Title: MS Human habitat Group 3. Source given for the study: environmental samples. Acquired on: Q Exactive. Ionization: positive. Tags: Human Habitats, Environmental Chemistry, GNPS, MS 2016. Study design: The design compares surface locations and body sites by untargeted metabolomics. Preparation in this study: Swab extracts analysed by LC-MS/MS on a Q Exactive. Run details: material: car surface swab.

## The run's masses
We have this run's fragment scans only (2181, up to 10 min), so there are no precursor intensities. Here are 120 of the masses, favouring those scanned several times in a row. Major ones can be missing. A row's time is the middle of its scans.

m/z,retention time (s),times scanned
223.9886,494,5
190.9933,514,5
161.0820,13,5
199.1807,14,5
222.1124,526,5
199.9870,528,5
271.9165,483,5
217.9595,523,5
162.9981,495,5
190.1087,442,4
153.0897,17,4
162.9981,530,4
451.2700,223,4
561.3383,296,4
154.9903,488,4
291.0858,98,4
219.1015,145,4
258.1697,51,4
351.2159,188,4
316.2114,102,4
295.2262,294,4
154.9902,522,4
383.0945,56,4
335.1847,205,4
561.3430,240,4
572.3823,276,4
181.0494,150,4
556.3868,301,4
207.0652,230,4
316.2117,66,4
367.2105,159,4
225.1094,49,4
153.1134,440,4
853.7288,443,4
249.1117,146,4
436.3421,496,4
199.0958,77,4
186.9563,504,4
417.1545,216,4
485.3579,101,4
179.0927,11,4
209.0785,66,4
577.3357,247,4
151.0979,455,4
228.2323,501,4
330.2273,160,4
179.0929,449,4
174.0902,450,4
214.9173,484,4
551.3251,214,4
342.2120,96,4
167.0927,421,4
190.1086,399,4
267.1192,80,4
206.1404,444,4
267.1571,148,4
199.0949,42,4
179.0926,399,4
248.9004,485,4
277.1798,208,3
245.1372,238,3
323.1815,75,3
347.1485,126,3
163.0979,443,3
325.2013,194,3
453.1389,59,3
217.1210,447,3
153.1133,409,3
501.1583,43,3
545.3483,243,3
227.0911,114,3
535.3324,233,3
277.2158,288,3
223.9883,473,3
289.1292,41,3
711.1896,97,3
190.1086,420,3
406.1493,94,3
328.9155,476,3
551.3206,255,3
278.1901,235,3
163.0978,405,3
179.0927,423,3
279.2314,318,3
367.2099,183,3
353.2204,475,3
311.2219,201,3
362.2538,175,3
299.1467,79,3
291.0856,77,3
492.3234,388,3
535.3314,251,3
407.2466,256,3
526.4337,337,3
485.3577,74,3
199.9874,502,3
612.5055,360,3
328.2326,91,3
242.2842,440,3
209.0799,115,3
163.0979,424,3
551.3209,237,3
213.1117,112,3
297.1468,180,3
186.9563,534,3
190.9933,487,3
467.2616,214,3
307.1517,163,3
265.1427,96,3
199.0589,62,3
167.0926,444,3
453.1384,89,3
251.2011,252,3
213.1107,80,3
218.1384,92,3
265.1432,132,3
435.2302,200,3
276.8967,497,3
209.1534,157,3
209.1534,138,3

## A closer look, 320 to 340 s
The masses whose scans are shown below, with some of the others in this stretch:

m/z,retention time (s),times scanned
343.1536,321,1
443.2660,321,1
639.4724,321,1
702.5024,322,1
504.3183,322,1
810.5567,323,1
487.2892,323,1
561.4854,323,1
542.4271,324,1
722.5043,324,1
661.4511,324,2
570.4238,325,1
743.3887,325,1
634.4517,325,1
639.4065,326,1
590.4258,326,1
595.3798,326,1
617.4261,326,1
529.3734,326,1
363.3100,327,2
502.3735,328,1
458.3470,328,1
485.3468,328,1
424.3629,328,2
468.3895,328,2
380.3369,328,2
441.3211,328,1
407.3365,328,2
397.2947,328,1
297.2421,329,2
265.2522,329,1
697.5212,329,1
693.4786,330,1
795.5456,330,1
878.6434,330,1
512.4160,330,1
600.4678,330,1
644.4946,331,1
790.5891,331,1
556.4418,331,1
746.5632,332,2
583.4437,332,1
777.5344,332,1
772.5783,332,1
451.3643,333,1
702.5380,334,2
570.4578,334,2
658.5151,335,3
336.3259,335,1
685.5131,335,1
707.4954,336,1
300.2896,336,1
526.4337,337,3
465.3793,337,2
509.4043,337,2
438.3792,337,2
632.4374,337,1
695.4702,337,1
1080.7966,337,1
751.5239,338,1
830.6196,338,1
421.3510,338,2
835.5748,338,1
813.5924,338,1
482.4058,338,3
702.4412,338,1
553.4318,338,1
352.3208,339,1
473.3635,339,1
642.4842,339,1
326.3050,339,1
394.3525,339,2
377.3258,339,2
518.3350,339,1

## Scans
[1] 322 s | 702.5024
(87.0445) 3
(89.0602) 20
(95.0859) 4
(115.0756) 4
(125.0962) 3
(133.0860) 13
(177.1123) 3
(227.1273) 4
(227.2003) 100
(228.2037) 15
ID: Likely CCCCCCCCCCCC(=O)OCCOCCOCCOCCOCCOCCOCCOCCOCCOCCOCCO or a close isomer (C34H68O13, [M+NH4]+). Likely class: Fatty Acyls.

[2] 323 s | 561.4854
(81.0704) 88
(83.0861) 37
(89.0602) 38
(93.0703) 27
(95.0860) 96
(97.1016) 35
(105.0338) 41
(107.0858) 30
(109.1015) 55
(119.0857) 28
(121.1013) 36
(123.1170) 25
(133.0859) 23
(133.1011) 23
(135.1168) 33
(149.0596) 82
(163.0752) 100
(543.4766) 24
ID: Losses from the precursor: H2O to 543.4766. Ion formula probably C36H65O4+. This scan alone may not settle the call.

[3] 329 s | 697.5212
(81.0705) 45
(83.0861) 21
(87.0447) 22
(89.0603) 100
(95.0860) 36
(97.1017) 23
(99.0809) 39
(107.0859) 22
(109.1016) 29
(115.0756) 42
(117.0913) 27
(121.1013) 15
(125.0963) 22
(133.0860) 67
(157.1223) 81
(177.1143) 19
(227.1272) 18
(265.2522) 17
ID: Ion formula probably C36H69N6O7+. This spectrum alone may not be enough to confirm it.
Candidates for C36H68N6O7 [M+H]+, with the chance of each:
- 0.21 CC(C)CC(N)C(=O)NC(CC(C)C)C(=O)NC(CC(C)C)C(=O)NC(CC(C)C)C(=O)NC(CC(C)C)C(=O)NC(CC(C)C)C(=O)O
- 0.79 other

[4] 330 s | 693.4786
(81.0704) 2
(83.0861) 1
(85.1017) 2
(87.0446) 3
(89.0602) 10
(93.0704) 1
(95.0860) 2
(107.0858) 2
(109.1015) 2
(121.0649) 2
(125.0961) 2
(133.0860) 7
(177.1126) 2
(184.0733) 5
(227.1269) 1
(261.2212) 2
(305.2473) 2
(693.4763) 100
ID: Small ions: 133.0860 C6H13O3+, 107.0858 C8H11+, 95.0860 C7H11+, 89.0602 C4H9O2+, 87.0446 C4H7O2+. No formula scored well. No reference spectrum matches.

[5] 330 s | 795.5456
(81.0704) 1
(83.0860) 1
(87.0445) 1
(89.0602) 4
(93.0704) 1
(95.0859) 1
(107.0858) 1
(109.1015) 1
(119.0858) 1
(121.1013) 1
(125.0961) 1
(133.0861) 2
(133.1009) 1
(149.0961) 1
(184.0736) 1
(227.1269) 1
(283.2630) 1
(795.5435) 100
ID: Small ions: 133.0861 C6H13O3+, 107.0858 C8H11+, 95.0859 C7H11+, 89.0602 C4H9O2+, 81.0704 C6H9+. No formula scored well. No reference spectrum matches.

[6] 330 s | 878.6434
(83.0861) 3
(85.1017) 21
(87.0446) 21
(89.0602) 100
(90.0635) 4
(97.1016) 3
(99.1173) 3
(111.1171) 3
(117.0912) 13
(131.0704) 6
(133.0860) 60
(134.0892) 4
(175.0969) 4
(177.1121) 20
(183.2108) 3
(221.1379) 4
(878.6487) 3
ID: Ion C43H92NO16+, likely [M+NH4]+ of C43H88O16; structure open.
Candidates for C43H88O16 [M+NH4]+, with the chance of each:
- 0.36 CCCCCCCCCCCCCOCCOCCOCCOCCOCCOCCOCCOCCOCCOCCOCCOCCOCCOCCOCCO
- 0.07 CC(C)CCCCCCCCCCOCCOCCOCCOCCOCCOCCOCCOCCOCCOCCOCCOCCOCCOCCOCCO
- 0.57 other

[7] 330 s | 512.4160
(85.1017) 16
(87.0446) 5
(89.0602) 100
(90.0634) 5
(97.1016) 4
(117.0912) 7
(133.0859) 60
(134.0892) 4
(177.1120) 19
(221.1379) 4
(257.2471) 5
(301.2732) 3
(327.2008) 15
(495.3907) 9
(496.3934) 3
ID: [M+NH4]+ of C26H54O8; a weak lead is Dodecylheptaglycol, CCCCCCCCCCCCOCCOCCOCCOCCOCCOCCOCCO or something close to it. Likely class: Organooxygen compounds.

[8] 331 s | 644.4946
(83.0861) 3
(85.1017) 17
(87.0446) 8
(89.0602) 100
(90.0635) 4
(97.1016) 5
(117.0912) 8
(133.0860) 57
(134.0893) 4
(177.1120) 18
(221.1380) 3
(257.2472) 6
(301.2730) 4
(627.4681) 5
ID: [M+NH4]+ of C32H66O11; a weak lead is CCCCCCCCCCCCOCCOCCOCCOCCOCCOCCOCCOCCOCCOCCO or something close to it. Likely class: Organooxygen compounds.

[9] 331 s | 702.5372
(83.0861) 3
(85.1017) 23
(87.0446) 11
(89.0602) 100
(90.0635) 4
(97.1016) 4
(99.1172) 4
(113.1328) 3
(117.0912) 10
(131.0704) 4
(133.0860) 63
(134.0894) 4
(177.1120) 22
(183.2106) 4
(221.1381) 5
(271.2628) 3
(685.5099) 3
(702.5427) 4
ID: Ion C35H76NO12+, likely [M+NH4]+ of C35H72O12; structure open. Likely class: Organooxygen compounds.
Candidates for C35H72O12 [M+NH4]+, with the chance of each:
- 0.47 CCCCCCCCCCCCCOCCOCCOCCOCCOCCOCCOCCOCCOCCOCCOCCO
- 0.04 CC(C)CCCCCCCCCCOCCOCCOCCOCCOCCOCCOCCOCCOCCOCCOCCO
- 0.49 other

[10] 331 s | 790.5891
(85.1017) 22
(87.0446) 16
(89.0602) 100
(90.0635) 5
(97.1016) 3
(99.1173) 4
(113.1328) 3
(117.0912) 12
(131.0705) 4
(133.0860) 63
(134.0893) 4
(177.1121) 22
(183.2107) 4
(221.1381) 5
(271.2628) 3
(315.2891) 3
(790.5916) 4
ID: Ion C39H84NO14+, likely [M+NH4]+ of C39H80O14; structure open.
Candidates for C39H80O14 [M+NH4]+, with the chance of each:
- 0.45 CCCCCCCCCCCCCOCCOCCOCCOCCOCCOCCOCCOCCOCCOCCOCCOCCOCCO
- 0.05 CC(C)CCCCCCCCCCOCCOCCOCCOCCOCCOCCOCCOCCOCCOCCOCCOCCOCCO
- 0.50 other

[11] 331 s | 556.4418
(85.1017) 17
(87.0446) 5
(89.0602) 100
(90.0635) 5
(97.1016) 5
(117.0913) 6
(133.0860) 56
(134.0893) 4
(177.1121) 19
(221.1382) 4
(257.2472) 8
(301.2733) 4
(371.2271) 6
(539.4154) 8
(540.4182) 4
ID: [M+NH4]+ of C28H58O9; a weak lead is Octaethylene glycol monododecyl ether, CCCCCCCCCCCCOCCOCCOCCOCCOCCOCCOCCOCCO or something close to it. Likely class: Organooxygen compounds.

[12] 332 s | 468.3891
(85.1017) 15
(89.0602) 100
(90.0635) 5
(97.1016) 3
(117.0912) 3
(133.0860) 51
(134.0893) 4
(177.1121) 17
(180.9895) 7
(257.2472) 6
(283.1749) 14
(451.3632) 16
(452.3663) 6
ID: Losses from the precursor: NH3 to 451.3632. Ion C24H54NO7+, likely [M+NH4]+ of C24H50O7; structure open. Likely class: Organooxygen compounds.
Candidates for C24H50O7 [M+NH4]+, with the chance of each:
- 0.38 Hexaethylene glycol monododecyl ether, CCCCCCCCCCCCOCCOCCOCCOCCOCCOCCO
- 0.05 CCCCCCCCCCC(C)OCCOCCOCCOCCOCCOCCO (in silico)
- 0.57 other

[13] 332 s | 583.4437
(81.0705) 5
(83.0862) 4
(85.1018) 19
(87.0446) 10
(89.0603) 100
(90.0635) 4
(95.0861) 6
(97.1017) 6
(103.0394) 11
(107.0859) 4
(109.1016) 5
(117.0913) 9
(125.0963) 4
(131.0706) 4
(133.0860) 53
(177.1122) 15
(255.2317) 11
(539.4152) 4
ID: Likely Polidocanol, CCCCCCCCCCCCOCCOCCOCCOCCOCCOCCOCCOCCOCCO or a close isomer (C30H62O10, [M+H]+). Likely class: Organooxygen compounds.

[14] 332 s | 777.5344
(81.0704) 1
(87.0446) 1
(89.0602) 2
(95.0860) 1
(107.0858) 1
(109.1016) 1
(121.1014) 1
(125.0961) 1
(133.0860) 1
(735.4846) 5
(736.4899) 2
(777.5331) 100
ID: Small ions: 133.0860 C6H13O3+, 95.0860 C7H11+, 89.0602 C4H9O2+, 87.0446 C4H7O2+, 81.0704 C6H9+. No formula scored well. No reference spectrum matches.

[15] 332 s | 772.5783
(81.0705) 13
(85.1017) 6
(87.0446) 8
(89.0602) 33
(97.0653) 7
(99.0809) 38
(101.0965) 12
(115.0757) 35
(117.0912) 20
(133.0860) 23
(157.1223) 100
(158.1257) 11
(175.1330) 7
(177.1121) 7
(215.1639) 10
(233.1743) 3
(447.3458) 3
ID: Ion formula probably C39H82NO13+.
Candidates for C39H78O13 [M+NH4]+, with the chance of each:
- 0.09 C=CCOCC(C)OCC(C)OCC(C)OCC(C)OCC(C)OCC(C)OCC(C)OCC(C)OCC(C)OCC(C)OCC(C)OCC(C)O (in silico)
- 0.04 C=CCOC(C)COC(C)COC(C)COC(C)COC(C)COC(C)COC(C)COC(C)COC(C)COC(C)COC(C)COC(C)CO (in silico)
- 0.87 other

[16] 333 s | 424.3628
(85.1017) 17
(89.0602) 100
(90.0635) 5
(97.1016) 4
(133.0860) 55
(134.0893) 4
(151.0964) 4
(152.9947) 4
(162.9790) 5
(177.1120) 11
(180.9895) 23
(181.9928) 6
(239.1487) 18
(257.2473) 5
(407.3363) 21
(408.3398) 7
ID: Losses from the precursor: NH3 to 407.3363. Likely Laureth-5, CCCCCCCCCCCCOCCOCCOCCOCCOCCO or a close isomer (C22H46O6, [M+NH4]+). Likely class: Organooxygen compounds.

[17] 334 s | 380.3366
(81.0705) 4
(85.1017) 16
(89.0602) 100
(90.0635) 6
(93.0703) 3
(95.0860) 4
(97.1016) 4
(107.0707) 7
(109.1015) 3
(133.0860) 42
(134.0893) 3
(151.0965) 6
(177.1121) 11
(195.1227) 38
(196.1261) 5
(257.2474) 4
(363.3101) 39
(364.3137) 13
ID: Losses from the precursor: NH3 to 363.3101. Likely 3,6,9,12-Tetraoxatetracosan-1-ol, CCCCCCCCCCCCOCCOCCOCCOCCO or a close isomer (C20H42O5, [M+NH4]+). Likely class: Organooxygen compounds.

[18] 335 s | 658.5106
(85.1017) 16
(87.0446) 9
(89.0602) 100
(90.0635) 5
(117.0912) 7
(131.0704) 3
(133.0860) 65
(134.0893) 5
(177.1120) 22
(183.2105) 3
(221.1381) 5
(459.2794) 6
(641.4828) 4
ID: [M+NH4]+ of C33H68O11; a weak lead is C13-Alcohol-10-ethoxylate, CCCCCCCCCCCCCOCCOCCOCCOCCOCCOCCOCCOCCOCCOCCO or something close to it. Likely class: Organooxygen compounds.
Candidates for C33H68O11 [M+NH4]+, with the chance of each:
- 0.41 C13-Alcohol-10-ethoxylate, CCCCCCCCCCCCCOCCOCCOCCOCCOCCOCCOCCOCCOCCOCCO
- 0.05 CC(C)CCCCCCCCCCOCCOCCOCCOCCOCCOCCOCCOCCOCCOCCO
- 0.54 other

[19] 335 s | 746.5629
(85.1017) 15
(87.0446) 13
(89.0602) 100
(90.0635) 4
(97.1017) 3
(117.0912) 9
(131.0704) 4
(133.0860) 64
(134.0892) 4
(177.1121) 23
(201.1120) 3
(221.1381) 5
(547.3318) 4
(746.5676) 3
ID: [M+NH4]+ of C37H76O13; a weak lead is CCCCCCCCCCCCCOCCOCCOCCOCCOCCOCCOCCOCCOCCOCCOCCOCCO or something close to it.
Candidates for C37H76O13 [M+NH4]+, with the chance of each:
- 0.37 CCCCCCCCCCCCCOCCOCCOCCOCCOCCOCCOCCOCCOCCOCCOCCOCCO
- 0.04 CC(C)CCCCCCCCCCOCCOCCOCCOCCOCCOCCOCCOCCOCCOCCOCCOCCO
- 0.59 other

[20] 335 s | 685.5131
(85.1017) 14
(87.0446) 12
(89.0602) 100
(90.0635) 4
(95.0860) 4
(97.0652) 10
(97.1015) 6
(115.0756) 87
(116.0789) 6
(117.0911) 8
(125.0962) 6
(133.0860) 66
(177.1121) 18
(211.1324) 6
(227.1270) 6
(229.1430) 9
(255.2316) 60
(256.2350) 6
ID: Comes out with scan 9, and the two masses fit one molecule, C35H72O12, as [M+NH4]+ there and [M+H]+ here. From this scan alone: Small ions: 133.0860 C6H13O3+, 115.0756 C6H11O2+, 89.0602 C4H9O2+, 87.0446 C4H7O2+, 85.1017 C6H13+. No formula scored well. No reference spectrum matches.

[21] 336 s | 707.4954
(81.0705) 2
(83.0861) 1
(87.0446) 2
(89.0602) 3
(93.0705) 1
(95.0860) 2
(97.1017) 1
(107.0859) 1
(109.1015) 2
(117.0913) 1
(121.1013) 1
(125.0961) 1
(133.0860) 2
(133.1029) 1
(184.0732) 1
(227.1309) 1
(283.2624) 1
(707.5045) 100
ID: Appears at about the same time as scan 9, and the two masses fit one molecule, C35H72O12, as [M+NH4]+ there and [M+Na]+ here. Going by this scan only: Small ions: 133.0860 C6H13O3+, 109.1015 C8H13+, 95.0860 C7H11+, 89.0602 C4H9O2+, 81.0705 C6H9+. Candidate ion formulas, none certain: C38H67N4O8+ 0.08. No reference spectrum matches.

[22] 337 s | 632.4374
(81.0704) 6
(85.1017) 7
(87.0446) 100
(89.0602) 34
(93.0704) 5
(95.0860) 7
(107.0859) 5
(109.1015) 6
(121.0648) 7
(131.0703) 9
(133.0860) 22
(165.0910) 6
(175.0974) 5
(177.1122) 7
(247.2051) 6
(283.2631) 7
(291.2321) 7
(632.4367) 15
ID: [M+NH4]+ of C33H58O10; best candidate, uncertain: CCCCCCCCCc1ccc(OCCOCCOCCOCCOCCOCCOCCOCCOC(C)=O)cc1. Likely class: Phenol ethers.
Candidates for C33H58O10 [M+NH4]+, with the chance of each:
- 0.61 CCCCCCCCCc1ccc(OCCOCCOCCOCCOCCOCCOCCOCCOC(C)=O)cc1
- 0.05 CCCCCCCCCc1ccc(OCCOCCOCCOCCOCCOCCOCCOCCOCC=O)cc1
- 0.34 other

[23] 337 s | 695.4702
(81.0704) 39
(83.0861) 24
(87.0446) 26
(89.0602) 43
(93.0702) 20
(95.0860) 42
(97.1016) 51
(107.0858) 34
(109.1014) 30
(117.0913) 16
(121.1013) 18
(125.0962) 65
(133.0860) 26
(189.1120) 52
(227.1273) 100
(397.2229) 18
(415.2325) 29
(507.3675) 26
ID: Ion formula probably C39H67O10+.

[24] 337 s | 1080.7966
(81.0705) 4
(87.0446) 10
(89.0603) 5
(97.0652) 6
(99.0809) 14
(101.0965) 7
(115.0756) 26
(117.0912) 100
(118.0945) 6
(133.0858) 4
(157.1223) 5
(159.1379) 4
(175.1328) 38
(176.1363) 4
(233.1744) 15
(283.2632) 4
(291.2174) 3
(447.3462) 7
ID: [M+NH4]+ of C54H110O19; best candidate, uncertain: CC(O)COC(C)COC(C)COC(C)COC(C)COC(C)COC(C)COC(C)COC(C)COC(C)COC(C)COC(C)COC(C)COC(C)COC(C)COC(C)COC(C)COC(C)CO. Likely class: Organooxygen compounds.
Candidates for C54H110O19 [M+NH4]+, with the chance of each:
- 0.63 CC(O)COC(C)COC(C)COC(C)COC(C)COC(C)COC(C)COC(C)COC(C)COC(C)COC(C)COC(C)COC(C)COC(C)COC(C)COC(C)COC(C)COC(C)CO
- 0.37 other

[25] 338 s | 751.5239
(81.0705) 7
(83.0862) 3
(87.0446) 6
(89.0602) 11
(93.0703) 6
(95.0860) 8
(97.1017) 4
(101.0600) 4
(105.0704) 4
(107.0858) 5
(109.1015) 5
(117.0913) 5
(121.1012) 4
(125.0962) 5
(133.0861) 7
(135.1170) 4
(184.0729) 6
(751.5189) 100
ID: Small ions: 133.0861 C6H13O3+, 95.0860 C7H11+, 89.0602 C4H9O2+, 87.0446 C4H7O2+, 81.0705 C6H9+. No formula scored well. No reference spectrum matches.

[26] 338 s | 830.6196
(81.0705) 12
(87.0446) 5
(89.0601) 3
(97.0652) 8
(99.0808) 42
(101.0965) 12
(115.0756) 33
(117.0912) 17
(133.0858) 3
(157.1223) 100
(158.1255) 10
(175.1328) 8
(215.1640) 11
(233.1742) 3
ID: Ion formula probably C42H88NO14+.
Candidates for C42H84O14 [M+NH4]+, with the chance of each:
- 0.15 C=CCOCC(C)OCC(C)OCC(C)OCC(C)OCC(C)OCC(C)OCC(C)OCC(C)OCC(C)OCC(C)OCC(C)OCC(C)OCC(C)O (in silico)
- 0.85 other

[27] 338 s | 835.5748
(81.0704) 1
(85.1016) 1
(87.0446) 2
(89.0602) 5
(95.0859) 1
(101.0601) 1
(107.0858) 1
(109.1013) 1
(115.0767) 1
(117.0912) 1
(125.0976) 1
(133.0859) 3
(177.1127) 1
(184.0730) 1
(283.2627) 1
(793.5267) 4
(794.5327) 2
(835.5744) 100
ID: Ion C42H84NaO14+, likely [M+Na]+ of C42H84O14; structure open. This ion alone may not settle the call.

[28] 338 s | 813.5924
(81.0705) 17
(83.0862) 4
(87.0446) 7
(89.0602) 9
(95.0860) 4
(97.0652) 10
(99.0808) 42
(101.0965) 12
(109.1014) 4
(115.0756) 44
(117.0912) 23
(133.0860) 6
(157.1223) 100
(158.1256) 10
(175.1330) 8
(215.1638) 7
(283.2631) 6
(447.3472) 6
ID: Appears at about the same time as scan 27, and the two masses fit one molecule, C42H84O14, as [M+Na]+ there and [M+H]+ here. That would make the ion C42H85O14+.

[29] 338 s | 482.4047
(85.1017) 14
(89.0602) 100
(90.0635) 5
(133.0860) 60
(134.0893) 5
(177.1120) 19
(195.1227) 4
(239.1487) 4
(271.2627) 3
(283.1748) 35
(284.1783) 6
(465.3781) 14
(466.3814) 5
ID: Losses from the precursor: NH3 to 465.3781. Ion C25H56NO7+, likely [M+NH4]+ of C25H52O7; structure open. Likely class: Organooxygen compounds.
Candidates for C25H52O7 [M+NH4]+, with the chance of each:
- 0.27 CCCCCCCCCCCCCOCCOCCOCCOCCOCCOCCO
- 0.08 CCCCCCCCCCCC(C)OCCOCCOCCOCCOCCOCCO (in silico)
- 0.65 other

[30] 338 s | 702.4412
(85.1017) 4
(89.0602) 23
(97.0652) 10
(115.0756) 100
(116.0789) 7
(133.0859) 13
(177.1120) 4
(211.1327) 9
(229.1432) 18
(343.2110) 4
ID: Ion formula probably C34H65NNaO12+. This ion alone may not settle the call.

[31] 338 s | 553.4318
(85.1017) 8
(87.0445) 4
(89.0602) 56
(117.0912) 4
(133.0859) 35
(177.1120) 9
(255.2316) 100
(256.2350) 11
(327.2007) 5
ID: Ion C29H61O9+, likely [M+H]+ of C29H60O9; structure open. Likely class: Organooxygen compounds.
Candidates for C29H60O9 [M+H]+, with the chance of each:
- 0.28 CCCCCCCCCCCCCOCCOCCOCCOCCOCCOCCOCCOCCO
- 0.72 other

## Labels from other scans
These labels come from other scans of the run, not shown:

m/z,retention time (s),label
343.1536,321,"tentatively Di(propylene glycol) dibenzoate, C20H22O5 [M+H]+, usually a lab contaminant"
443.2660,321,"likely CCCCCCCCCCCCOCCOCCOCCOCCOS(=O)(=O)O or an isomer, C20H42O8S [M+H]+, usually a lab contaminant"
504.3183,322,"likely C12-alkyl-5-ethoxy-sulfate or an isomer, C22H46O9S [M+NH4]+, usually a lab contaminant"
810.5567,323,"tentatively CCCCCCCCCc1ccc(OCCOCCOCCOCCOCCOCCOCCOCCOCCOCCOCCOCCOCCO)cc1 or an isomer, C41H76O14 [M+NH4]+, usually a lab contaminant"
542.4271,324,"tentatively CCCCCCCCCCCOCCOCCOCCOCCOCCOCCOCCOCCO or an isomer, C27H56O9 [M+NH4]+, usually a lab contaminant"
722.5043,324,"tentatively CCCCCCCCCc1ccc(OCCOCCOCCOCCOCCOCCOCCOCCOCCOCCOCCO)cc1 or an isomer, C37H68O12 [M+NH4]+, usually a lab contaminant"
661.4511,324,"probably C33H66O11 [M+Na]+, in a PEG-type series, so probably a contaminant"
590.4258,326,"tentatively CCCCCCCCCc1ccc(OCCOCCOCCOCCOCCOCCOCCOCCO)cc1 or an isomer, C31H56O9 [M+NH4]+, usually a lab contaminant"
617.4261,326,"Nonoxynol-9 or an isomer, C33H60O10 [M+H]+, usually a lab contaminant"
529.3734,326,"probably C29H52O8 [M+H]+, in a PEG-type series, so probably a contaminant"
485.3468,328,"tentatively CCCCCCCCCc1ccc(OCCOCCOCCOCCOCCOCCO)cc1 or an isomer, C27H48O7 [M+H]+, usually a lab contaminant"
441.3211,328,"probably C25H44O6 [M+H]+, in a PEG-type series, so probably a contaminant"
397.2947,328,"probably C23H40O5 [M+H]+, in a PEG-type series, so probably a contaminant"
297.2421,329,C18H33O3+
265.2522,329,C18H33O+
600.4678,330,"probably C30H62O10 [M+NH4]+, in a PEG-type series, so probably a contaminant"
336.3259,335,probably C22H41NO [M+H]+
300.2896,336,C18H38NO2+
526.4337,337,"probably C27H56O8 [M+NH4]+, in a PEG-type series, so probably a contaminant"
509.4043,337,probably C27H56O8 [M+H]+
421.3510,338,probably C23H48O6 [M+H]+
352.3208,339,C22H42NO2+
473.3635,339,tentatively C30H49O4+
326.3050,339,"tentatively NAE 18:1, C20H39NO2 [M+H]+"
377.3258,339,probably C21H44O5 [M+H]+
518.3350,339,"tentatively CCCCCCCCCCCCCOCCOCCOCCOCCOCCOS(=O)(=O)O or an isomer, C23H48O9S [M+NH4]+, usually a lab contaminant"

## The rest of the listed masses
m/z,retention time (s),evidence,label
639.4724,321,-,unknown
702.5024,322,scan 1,"likely CCCCCCCCCCCC(=O)OCCOCCOCCOCCOCCOCCOCCOCCOCCOCCOCCO or an isomer, C34H68O13 [M+NH4]+, usually a lab contaminant"
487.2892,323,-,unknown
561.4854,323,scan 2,tentatively C36H65O4+
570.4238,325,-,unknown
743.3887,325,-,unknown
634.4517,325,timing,"probably [M+NH4]+ of the molecule that gives 617.4261 (Nonoxynol-9 or an isomer), usually a lab contaminant"
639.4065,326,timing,"probably [M+Na]+ of the molecule that gives 617.4261 (Nonoxynol-9 or an isomer), usually a lab contaminant"
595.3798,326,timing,"probably [M+Na]+ of the molecule that gives 590.4258 (tentatively CCCCCCCCCc1ccc(OCCOCCOCCOCCOCCOCCOCCOCCO)cc1 or an isomer), usually a lab contaminant"
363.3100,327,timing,"probably [M+H]+ of the molecule that gives 380.3369 (likely 3,6,9,12-Tetraoxatetracosan-1-ol or an isomer), usually a lab contaminant"
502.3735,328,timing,"probably [M+NH4]+ of the molecule that gives 485.3468 (tentatively CCCCCCCCCc1ccc(OCCOCCOCCOCCOCCOCCO)cc1 or an isomer), usually a lab contaminant"
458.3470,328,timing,"probably [M+NH4]+ of the molecule that gives 441.3211 (C25H44O6), in a PEG-type series, so probably a contaminant"
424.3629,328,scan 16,"likely Laureth-5 or an isomer, C22H46O6 [M+NH4]+, usually a lab contaminant"
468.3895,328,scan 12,"probably C24H50O7 [M+NH4]+, in a PEG-type series, so probably a contaminant"
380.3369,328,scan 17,"likely 3,6,9,12-Tetraoxatetracosan-1-ol or an isomer, C20H42O5 [M+NH4]+, usually a lab contaminant"
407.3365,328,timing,"probably [M+H]+ of the molecule that gives 424.3629 (likely Laureth-5 or an isomer), usually a lab contaminant"
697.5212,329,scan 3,tentatively C36H69N6O7+
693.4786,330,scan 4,unknown
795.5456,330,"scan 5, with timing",probably [M+Na]+ of the molecule that gives 790.5891 (C39H80O14)
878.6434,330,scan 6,probably C43H88O16 [M+NH4]+
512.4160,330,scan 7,"tentatively Dodecylheptaglycol or an isomer, C26H54O8 [M+NH4]+, usually a lab contaminant"
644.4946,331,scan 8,"tentatively CCCCCCCCCCCCOCCOCCOCCOCCOCCOCCOCCOCCOCCOCCO or an isomer, C32H66O11 [M+NH4]+, usually a lab contaminant"
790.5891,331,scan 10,probably C39H80O14 [M+NH4]+
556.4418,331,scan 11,"tentatively Octaethylene glycol monododecyl ether or an isomer, C28H58O9 [M+NH4]+, usually a lab contaminant"
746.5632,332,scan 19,"tentatively CCCCCCCCCCCCCOCCOCCOCCOCCOCCOCCOCCOCCOCCOCCOCCOCCO or an isomer, C37H76O13 [M+NH4]+, usually a lab contaminant"
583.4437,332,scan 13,"likely Polidocanol or an isomer, C30H62O10 [M+H]+, usually a lab contaminant"
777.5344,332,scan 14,unknown
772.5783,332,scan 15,tentatively C39H82NO13+
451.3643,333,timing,"probably [M+H]+ of the molecule that gives 468.3895 (C24H50O7), in a PEG-type series, so probably a contaminant"
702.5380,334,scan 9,probably C35H72O12 [M+NH4]+
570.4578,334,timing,probably [M+NH4]+ of the molecule that gives 553.4318 (C29H60O9)
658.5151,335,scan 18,"tentatively C13-Alcohol-10-ethoxylate or an isomer, C33H68O11 [M+NH4]+, usually a lab contaminant"
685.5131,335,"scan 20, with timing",probably [M+H]+ of the molecule that gives 702.5380 (C35H72O12)
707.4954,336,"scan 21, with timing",probably [M+Na]+ of the molecule that gives 702.5380 (C35H72O12)
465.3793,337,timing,"probably [M+H]+ of the molecule that gives 482.4058 (C25H52O7), in a PEG-type series, so probably a contaminant"
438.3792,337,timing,probably [M+NH4]+ of the molecule that gives 421.3510 (C23H48O6)
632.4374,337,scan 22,"tentatively CCCCCCCCCc1ccc(OCCOCCOCCOCCOCCOCCOCCOCCOC(C)=O)cc1, C33H58O10 [M+NH4]+, usually a lab contaminant"
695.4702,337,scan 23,tentatively C39H67O10+
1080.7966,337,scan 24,"tentatively CC(O)COC(C)COC(C)COC(C)COC(C)COC(C)COC(C)COC(C)COC(C)COC(C)COC(C)COC(C)COC(C)COC(C)COC(C)COC(C)COC(C)COC(C)CO, C54H110O19 [M+NH4]+, usually a lab contaminant"
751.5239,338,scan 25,unknown
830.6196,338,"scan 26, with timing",probably [M+NH4]+ of the molecule that gives 813.5924 (C42H84O14)
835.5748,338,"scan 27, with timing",probably [M+Na]+ of the molecule that gives 813.5924 (C42H84O14)
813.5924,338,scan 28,probably C42H84O14 [M+H]+
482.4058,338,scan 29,"probably C25H52O7 [M+NH4]+, in a PEG-type series, so probably a contaminant"
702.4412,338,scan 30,tentatively C34H65NNaO12+
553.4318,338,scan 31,probably C29H60O9 [M+H]+
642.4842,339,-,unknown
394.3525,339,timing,probably [M+NH4]+ of the molecule that gives 377.3258 (C21H44O5)

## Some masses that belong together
- At 326 s, 2 masses probably come from one molecule, tentatively CCCCCCCCCc1ccc(OCCOCCOCCOCCOCCOCCOCCOCCO)cc1 or an isomer (C31H56O9), usually a lab contaminant: 590.4258 [M+NH4]+ and 595.3798 [M+Na]+.
- At 326 s, 3 masses probably come from one molecule, Nonoxynol-9 or an isomer (C33H60O10), usually a lab contaminant: 617.4261 [M+H]+, 639.4065 [M+Na]+ and 634.4517 [M+NH4]+.
- At 328 s, 2 masses probably come from one molecule, tentatively CCCCCCCCCc1ccc(OCCOCCOCCOCCOCCOCCO)cc1 or an isomer (C27H48O7), usually a lab contaminant: 485.3468 [M+H]+ and 502.3735 [M+NH4]+.
- At 328 s, 2 masses probably come from one molecule, likely Laureth-5 or an isomer (C22H46O6), usually a lab contaminant: 424.3629 [M+NH4]+ and 407.3365 [M+H]+.
- At 328 s, 2 masses probably come from one molecule, C24H50O7, in a PEG-type series, so probably a contaminant: 468.3895 [M+NH4]+ and 451.3643 [M+H]+.
- At 328 s, 2 masses probably come from one molecule, likely 3,6,9,12-Tetraoxatetracosan-1-ol or an isomer (C20H42O5), usually a lab contaminant: 380.3369 [M+NH4]+ and 363.3100 [M+H]+.
- At 328 s, 2 masses probably come from one molecule, C25H44O6, in a PEG-type series, so probably a contaminant: 441.3211 [M+H]+ and 458.3470 [M+NH4]+.
- At 331 s, 2 masses probably come from one molecule, C39H80O14: 790.5891 [M+NH4]+ and 795.5456 [M+Na]+.
- At 334 s, 3 masses probably come from one molecule, C35H72O12: 702.5380 [M+NH4]+, 685.5131 [M+H]+ and 707.4954 [M+Na]+.
- At 338 s, 2 masses probably come from one molecule, C23H48O6: 421.3510 [M+H]+ and 438.3792 [M+NH4]+.
- At 338 s, 3 masses probably come from one molecule, C42H84O14: 813.5924 [M+H]+, 835.5748 [M+Na]+ and 830.6196 [M+NH4]+.
- At 338 s, 2 masses probably come from one molecule, C25H52O7, in a PEG-type series, so probably a contaminant: 482.4058 [M+NH4]+ and 465.3793 [M+H]+.
- At 338 s, 2 masses probably come from one molecule, C29H60O9: 553.4318 [M+H]+ and 570.4578 [M+NH4]+.
- At 339 s, 2 masses probably come from one molecule, C21H44O5: 377.3258 [M+H]+ and 394.3525 [M+NH4]+.